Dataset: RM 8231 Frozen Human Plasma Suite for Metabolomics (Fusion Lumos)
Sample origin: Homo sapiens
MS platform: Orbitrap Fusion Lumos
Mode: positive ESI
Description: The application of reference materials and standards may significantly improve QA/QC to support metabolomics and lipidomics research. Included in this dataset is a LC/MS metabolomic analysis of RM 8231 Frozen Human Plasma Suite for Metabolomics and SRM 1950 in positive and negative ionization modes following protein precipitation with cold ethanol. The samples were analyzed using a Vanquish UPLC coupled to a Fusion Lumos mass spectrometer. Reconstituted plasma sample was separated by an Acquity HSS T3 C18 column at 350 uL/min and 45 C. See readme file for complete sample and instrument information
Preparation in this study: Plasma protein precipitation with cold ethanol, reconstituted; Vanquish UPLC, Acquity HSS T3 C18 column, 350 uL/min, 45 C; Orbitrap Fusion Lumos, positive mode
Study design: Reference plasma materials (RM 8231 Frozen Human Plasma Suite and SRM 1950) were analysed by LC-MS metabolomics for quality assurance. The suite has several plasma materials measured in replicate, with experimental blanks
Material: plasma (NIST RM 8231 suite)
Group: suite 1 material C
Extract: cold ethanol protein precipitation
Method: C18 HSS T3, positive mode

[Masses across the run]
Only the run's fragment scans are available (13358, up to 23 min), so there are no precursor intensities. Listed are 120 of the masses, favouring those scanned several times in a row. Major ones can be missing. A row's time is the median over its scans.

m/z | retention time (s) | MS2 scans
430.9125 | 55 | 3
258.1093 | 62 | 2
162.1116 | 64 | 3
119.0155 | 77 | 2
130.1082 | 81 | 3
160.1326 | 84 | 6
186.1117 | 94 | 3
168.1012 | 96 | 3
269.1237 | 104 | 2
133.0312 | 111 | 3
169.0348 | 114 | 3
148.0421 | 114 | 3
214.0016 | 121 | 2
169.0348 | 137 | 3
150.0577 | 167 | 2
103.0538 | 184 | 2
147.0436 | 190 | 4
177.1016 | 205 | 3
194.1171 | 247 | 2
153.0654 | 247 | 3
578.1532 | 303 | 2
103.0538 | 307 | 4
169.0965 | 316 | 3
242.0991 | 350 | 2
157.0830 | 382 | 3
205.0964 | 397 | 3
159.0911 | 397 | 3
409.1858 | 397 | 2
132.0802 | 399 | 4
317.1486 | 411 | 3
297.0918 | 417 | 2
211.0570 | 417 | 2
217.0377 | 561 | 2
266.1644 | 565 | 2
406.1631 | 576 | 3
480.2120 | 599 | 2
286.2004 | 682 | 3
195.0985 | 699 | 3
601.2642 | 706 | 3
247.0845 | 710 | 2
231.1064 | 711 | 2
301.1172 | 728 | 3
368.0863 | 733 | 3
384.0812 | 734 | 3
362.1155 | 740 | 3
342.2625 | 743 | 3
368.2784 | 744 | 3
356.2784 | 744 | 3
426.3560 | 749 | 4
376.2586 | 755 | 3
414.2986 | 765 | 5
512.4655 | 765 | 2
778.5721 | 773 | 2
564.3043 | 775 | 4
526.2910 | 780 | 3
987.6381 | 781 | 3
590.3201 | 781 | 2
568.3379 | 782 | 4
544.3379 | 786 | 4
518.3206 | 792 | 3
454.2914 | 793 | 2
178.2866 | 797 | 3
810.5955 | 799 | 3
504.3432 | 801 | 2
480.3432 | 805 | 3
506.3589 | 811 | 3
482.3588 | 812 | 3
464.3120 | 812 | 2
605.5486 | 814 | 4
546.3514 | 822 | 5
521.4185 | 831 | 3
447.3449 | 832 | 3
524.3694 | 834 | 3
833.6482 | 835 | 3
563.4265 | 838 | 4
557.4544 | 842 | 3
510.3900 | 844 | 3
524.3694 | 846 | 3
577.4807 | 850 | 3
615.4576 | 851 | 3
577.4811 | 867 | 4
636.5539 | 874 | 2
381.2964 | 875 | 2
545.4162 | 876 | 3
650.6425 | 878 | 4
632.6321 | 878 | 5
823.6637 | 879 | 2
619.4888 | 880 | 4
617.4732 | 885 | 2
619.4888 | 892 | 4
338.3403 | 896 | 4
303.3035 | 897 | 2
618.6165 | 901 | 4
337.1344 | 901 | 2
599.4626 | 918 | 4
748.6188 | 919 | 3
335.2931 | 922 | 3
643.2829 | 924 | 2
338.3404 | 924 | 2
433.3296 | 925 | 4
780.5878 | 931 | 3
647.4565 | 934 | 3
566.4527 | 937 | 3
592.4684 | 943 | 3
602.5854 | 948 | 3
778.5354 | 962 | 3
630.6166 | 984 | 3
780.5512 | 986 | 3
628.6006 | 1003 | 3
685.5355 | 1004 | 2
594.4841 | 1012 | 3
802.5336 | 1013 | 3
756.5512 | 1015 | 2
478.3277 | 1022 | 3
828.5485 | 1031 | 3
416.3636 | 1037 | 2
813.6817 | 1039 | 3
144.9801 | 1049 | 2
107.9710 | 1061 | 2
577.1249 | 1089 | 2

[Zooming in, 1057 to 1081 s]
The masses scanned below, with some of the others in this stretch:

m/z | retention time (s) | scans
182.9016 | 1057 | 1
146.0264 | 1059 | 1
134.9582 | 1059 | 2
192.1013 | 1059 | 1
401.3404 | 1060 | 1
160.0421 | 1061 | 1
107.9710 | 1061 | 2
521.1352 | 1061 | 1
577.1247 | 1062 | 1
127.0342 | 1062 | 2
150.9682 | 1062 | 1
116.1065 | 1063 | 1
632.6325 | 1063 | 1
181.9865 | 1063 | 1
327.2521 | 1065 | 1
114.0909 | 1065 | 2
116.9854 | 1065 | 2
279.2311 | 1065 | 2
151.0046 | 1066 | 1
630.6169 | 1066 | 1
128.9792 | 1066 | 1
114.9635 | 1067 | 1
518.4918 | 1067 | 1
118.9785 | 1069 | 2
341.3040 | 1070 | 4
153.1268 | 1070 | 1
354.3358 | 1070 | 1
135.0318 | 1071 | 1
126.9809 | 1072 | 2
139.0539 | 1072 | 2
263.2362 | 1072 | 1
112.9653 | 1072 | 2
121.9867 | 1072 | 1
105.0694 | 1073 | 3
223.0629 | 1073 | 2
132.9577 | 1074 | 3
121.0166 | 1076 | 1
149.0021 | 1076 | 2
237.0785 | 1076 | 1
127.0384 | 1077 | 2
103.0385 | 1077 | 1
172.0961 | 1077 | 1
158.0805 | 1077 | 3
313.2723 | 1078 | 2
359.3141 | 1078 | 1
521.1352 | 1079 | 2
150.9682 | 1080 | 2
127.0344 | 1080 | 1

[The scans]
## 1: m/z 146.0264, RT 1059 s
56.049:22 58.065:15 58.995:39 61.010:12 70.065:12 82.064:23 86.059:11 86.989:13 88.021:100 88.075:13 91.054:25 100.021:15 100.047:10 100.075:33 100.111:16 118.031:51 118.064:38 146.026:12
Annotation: C5H8NO2S+; most likely C5H7NO2S as [M+H]+. No structure assigned.
Candidates for C5H7NO2S [M+H]+, with the chance of each:
  2-oxo-2-(1,3-thiazolidin-4-yl)acetaldehyde, O=CC(=O)C1CSCN1 0.06
  2-oxo-2-(1,3-thiazolidin-5-yl)acetaldehyde, O=CC(=O)C1CNCS1 0.06
  not listed 0.88
Fragment ions:
  56.049: C3H6N+ loss of C2H2O2S
  58.065: C3H8N+ loss of C2O2S
  58.995: C2H3S+ loss of C3H5NO2
  61.010: C2H5S+ loss of C3H3NO2
  70.065: C4H8N+ loss of CO2S
  82.064: C5H8N+ loss of O2S
  86.059: C4H8NO+ loss of COS
  86.989: C3H3OS+ loss of C2H5NO
  88.021: C3H6NS+ loss of C2H2O2
  100.021: C4H6NS+ loss of CH2O2
  118.031: C4H8NOS+ loss of CO
  146.026: C5H8NO2S+ precursor

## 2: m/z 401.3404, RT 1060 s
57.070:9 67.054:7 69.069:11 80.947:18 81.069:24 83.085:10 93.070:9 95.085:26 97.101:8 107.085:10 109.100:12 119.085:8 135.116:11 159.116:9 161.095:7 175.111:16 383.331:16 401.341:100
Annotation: [M+H]+ of C27H44O2; a weak lead is 7-Oxocholesterol, CC(C)CCCC(C)C1CCC2C3C(=O)C=C4CC(O)CCC4(C)C3CCC12C or something close to it. Likely class: Steroids and steroid derivatives.
Fragment ions:
  57.070: C4H9+
  67.054: C5H7+
  69.069: C5H9+
  81.069: C6H9+
  83.085: C6H11+
  93.070: C7H9+
  95.085: C7H11+
  97.101: C7H13+
  107.085: C8H11+
  109.100: C8H13+
  119.085: C9H11+
  135.116: C10H15+
  159.116: C12H15+
  161.095: C11H13O+
  175.111: C12H15O+
  401.341: C27H45O2+ precursor

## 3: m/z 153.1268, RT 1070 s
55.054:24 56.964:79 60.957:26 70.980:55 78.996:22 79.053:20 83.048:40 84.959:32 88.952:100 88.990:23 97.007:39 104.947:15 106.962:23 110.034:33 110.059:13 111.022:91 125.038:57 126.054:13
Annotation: C10H17O+; most likely C10H16O as [M+H]+. No structure assigned. Some main peaks are unassigned, so the spectrum may be mixed.

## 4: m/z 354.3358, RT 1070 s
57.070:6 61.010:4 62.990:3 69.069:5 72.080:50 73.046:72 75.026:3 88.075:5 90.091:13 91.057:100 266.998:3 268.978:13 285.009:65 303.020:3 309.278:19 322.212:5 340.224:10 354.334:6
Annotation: Best ion formula, uncertain: C22H44NO2+. Some main peaks are unassigned, so the spectrum may be mixed.

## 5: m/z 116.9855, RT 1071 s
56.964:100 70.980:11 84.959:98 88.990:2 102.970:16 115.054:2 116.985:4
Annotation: Reads as inorganic or metal-containing ion.

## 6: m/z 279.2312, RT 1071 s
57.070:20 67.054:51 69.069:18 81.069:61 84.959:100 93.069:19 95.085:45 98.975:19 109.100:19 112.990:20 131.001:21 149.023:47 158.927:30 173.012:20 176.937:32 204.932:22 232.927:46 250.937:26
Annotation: Best ion formula, uncertain: C18H31O2+. Some main peaks are unassigned, so the spectrum may be mixed.

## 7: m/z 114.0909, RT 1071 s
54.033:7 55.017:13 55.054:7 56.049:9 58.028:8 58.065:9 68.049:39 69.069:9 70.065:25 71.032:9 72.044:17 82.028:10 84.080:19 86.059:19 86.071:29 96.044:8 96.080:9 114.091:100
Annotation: C6H12NO+; most likely C6H11NO as [M+H]+. No structure assigned.
Candidates for C6H11NO [M+H]+, with the chance of each:
  Caprolactam, OC1=NCCCCC1 0.33
  2-imino-4-methylpentanal, CC(C)CC(=N)C=O 0.05
  2-iminohexanal, CCCCC(=N)C=O 0.05
  not listed 0.57
Fragment ions:
  54.033: C3H4N+ loss of C3H8O
  55.017: C3H3O+ loss of C3H9N
  55.054: C4H7+ loss of C2H5NO
  56.049: C3H6N+ loss of C3H6O
  58.028: C2H4NO+ loss of C4H8
  58.065: C3H8N+ loss of C3H4O
  68.049: C4H6N+ loss of C2H6O
  69.069: C5H9+ loss of CH3NO
  70.065: C4H8N+ loss of C2H4O
  72.044: C3H6NO+ loss of C3H6
  84.080: C5H10N+ loss of CH2O
  86.059: C4H8NO+ loss of C2H4
  96.080: C6H10N+ loss of H2O
  114.091: C6H12NO+ precursor

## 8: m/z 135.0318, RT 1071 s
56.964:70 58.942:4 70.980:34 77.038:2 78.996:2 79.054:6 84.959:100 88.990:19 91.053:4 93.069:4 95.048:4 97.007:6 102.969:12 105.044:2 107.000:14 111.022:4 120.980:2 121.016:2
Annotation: Precursor loses C2H4 to 107.000, C2H6O to 88.990.

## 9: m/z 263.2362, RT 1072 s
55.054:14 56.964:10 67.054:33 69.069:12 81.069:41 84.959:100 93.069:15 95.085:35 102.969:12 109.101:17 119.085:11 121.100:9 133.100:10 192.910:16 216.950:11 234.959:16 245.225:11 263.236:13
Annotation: The ion is C18H31O+.
Fragment ions:
  55.054: C4H7+
  67.054: C5H7+ loss of C13H24O
  69.069: C5H9+ loss of C13H22O
  81.069: C6H9+ loss of C12H22O
  93.069: C7H9+ loss of C11H22O
  95.085: C7H11+ loss of C11H20O
  109.101: C8H13+ loss of C10H18O
  119.085: C9H11+ loss of C9H20O
  121.100: C9H13+ loss of C9H18O
  133.100: C10H13+ loss of C8H18O
  245.225: C18H29+ loss of H2O
  263.236: C18H31O+ precursor

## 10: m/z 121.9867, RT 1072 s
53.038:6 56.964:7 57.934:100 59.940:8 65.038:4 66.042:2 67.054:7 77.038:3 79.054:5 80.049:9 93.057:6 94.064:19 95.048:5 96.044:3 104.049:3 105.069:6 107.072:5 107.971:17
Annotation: Unknown.

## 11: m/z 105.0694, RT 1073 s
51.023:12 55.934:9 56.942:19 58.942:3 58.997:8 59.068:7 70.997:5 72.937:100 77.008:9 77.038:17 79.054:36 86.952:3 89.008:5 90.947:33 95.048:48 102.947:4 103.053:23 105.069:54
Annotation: Best ion formula, uncertain: C8H9+. Some main peaks are unassigned, so the spectrum may be mixed.

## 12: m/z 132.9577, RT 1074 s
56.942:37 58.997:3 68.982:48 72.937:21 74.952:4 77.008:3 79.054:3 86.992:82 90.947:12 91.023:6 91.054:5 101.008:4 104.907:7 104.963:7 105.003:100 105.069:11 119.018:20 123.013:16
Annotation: Precursor loses C2H2O to 90.947, C2H4O2 to 72.937.

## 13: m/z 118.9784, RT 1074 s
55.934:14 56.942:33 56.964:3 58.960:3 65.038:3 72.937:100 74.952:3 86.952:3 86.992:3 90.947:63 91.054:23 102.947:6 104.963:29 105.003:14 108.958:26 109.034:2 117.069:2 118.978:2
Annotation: Reads as inorganic or metal-containing ion.

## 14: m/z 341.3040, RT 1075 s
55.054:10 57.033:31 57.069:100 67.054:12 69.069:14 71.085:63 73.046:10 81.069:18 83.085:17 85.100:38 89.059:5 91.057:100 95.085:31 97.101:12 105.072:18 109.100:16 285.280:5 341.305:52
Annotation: Likely the lipid MG 18:0 (C21H42O4, [M+H-H2O]+).
Fragment ions:
  55.054: C4H7+
  57.033: C3H5O+
  57.069: C4H9+
  67.054: C5H7+
  69.069: C5H9+
  71.085: C5H11+
  81.069: C6H9+
  83.085: C6H11+
  85.100: C6H13+
  95.085: C7H11+
  97.101: C7H13+
  109.100: C8H13+
  341.305: C21H41O3+ precursor

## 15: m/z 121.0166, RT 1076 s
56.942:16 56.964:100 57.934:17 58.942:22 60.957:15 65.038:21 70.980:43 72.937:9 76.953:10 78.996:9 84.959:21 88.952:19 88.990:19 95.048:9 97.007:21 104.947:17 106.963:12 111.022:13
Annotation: Reads as inorganic or metal-containing ion.

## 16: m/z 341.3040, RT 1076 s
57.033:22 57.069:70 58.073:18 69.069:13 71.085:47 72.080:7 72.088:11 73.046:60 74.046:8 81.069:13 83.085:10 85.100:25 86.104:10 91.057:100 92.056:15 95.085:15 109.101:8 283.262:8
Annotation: The ion is C21H41O3+. This scan alone may not settle the call. Some main peaks are unassigned, so the spectrum may be mixed.

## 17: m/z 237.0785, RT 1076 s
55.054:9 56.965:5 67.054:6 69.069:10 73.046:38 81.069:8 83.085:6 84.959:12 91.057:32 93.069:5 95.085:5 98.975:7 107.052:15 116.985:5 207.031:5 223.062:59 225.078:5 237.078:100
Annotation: Reads as siloxane background ion.

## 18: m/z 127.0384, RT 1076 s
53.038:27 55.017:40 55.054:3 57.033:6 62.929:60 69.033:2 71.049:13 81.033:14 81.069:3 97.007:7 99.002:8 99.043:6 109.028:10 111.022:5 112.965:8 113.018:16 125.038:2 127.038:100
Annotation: Best ion formula, uncertain: C6H7O3+.
Fragment ions:
  53.038: C4H5+ loss of C2H2O3
  55.017: C3H3O+ loss of C3H4O2
  55.054: C4H7+ loss of C2O3
  57.033: C3H5O+ loss of C3H2O2
  71.049: C4H7O+ loss of C2O2
  81.033: C5H5O+ loss of CH2O2
  99.043: C5H7O2+ loss of CO
  109.028: C6H5O2+ loss of H2O
  127.038: C6H7O3+ precursor

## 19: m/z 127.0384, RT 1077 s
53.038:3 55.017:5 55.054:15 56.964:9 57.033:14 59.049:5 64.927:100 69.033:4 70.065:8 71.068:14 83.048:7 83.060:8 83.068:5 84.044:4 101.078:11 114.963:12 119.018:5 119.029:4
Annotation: The ion is C6H7O3+. This scan alone may not settle the call. Some main peaks are unassigned, so the spectrum may be mixed.

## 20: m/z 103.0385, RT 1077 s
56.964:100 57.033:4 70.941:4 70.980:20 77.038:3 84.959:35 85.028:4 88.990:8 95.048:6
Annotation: Best ion formula, uncertain: C4H7O3+. This spectrum alone may not be enough to confirm it. Some main peaks are unassigned, so the spectrum may be mixed.

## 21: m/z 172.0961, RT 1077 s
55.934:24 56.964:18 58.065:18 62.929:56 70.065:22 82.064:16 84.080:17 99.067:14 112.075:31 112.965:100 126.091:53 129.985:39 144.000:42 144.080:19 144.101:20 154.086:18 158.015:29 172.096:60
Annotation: C8H14NO3+; most likely C8H13NO3 as [M+H]+. No structure assigned.

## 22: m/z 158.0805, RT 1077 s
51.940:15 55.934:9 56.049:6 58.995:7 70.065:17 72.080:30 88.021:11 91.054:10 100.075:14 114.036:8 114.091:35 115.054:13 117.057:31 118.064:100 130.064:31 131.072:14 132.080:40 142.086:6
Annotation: The ion is C7H12NO3+. This scan alone may not settle the call. Some main peaks are unassigned, so the spectrum may be mixed.

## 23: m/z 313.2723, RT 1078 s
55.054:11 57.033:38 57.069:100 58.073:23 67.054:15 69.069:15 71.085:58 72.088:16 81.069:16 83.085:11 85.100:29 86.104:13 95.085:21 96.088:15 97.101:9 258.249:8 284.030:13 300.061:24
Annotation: Likely the lipid MG 16:0 (C19H38O4, [M+H-H2O]+).
Fragment ions:
  55.054: C4H7+
  57.033: C3H5O+
  57.069: C4H9+
  67.054: C5H7+
  69.069: C5H9+
  71.085: C5H11+
  81.069: C6H9+
  83.085: C6H11+
  85.100: C6H13+
  95.085: C7H11+
  97.101: C7H13+

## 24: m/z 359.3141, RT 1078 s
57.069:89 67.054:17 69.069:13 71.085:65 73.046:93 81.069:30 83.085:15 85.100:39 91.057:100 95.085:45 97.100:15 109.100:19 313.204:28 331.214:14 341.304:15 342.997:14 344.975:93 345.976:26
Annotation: The ion is C21H43O4+.

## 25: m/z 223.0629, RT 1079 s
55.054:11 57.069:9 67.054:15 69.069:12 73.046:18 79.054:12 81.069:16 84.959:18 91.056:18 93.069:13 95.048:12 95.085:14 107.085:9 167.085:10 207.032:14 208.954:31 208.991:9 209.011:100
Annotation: Small ions: 107.085 C8H11+, 95.085 C7H11+, 95.048 C6H7O+, 93.069 C7H9+, 81.069 C6H9+, 79.054 C6H7+, 69.069 C5H9+, 67.054 C5H7+, 57.069 C4H9+, 55.054 C4H7+.

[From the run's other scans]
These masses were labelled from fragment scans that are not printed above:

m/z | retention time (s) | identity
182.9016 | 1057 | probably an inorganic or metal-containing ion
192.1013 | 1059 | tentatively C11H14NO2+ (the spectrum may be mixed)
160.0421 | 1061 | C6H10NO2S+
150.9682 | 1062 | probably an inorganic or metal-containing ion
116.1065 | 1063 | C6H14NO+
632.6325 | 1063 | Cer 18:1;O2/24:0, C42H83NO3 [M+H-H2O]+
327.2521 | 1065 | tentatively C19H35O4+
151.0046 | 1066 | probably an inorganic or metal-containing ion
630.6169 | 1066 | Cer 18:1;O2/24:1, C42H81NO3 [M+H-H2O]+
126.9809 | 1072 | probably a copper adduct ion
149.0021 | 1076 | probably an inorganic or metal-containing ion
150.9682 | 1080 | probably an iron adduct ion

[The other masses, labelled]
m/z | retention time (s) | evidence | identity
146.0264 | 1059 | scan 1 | probably C5H7NO2S [M+H]+
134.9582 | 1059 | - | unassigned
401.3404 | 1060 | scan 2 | tentatively 7-Oxocholesterol or an isomer, C27H44O2 [M+H]+
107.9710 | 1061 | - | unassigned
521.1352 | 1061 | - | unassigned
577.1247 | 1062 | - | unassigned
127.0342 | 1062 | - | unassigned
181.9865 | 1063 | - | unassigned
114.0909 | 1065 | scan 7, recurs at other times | probably C6H11NO [M+H]+ (perhaps background, or a peak's tail)
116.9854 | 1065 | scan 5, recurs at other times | probably an inorganic or metal-containing ion (perhaps background, or a peak's tail)
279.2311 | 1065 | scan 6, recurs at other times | tentatively C18H31O2+ (the spectrum may be mixed) (perhaps background, or a peak's tail)
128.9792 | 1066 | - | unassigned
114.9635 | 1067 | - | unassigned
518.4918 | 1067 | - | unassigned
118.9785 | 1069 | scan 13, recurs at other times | probably an inorganic or metal-containing ion (perhaps background, or a peak's tail)
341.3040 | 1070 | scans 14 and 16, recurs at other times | likely MG 18:0, C21H42O4 [M+H-H2O]+ (perhaps background, or a peak's tail)
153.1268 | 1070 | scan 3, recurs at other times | probably C10H16O [M+H]+ (the spectrum may be mixed) (perhaps background, or a peak's tail)
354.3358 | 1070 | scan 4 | tentatively C22H44NO2+ (the spectrum may be mixed)
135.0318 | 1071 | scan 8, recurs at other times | unassigned (perhaps background, or a peak's tail)
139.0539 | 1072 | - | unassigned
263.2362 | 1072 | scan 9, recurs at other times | C18H31O+ (perhaps background, or a peak's tail)
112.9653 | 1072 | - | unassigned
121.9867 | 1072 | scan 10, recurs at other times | unassigned (perhaps background, or a peak's tail)
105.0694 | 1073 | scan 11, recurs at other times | tentatively C8H9+ (the spectrum may be mixed) (perhaps background, or a peak's tail)
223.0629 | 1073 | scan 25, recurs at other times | unassigned (perhaps background, or a peak's tail)
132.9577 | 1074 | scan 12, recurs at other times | unassigned (perhaps background, or a peak's tail)
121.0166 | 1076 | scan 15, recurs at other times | probably an inorganic or metal-containing ion (perhaps background, or a peak's tail)
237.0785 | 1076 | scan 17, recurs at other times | probably a siloxane background ion (perhaps background, or a peak's tail)
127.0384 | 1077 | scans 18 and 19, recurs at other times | tentatively C6H7O3+ (perhaps background, or a peak's tail)
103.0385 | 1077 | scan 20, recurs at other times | tentatively C4H7O3+ (the spectrum may be mixed) (perhaps background, or a peak's tail)
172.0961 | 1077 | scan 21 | probably C8H13NO3 [M+H]+
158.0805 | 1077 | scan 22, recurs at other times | probably C7H12NO3+ (the spectrum may be mixed) (perhaps background, or a peak's tail)
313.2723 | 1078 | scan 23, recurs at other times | likely MG 16:0, C19H38O4 [M+H-H2O]+ (perhaps background, or a peak's tail)
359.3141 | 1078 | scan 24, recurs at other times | probably C21H43O4+ (perhaps background, or a peak's tail)
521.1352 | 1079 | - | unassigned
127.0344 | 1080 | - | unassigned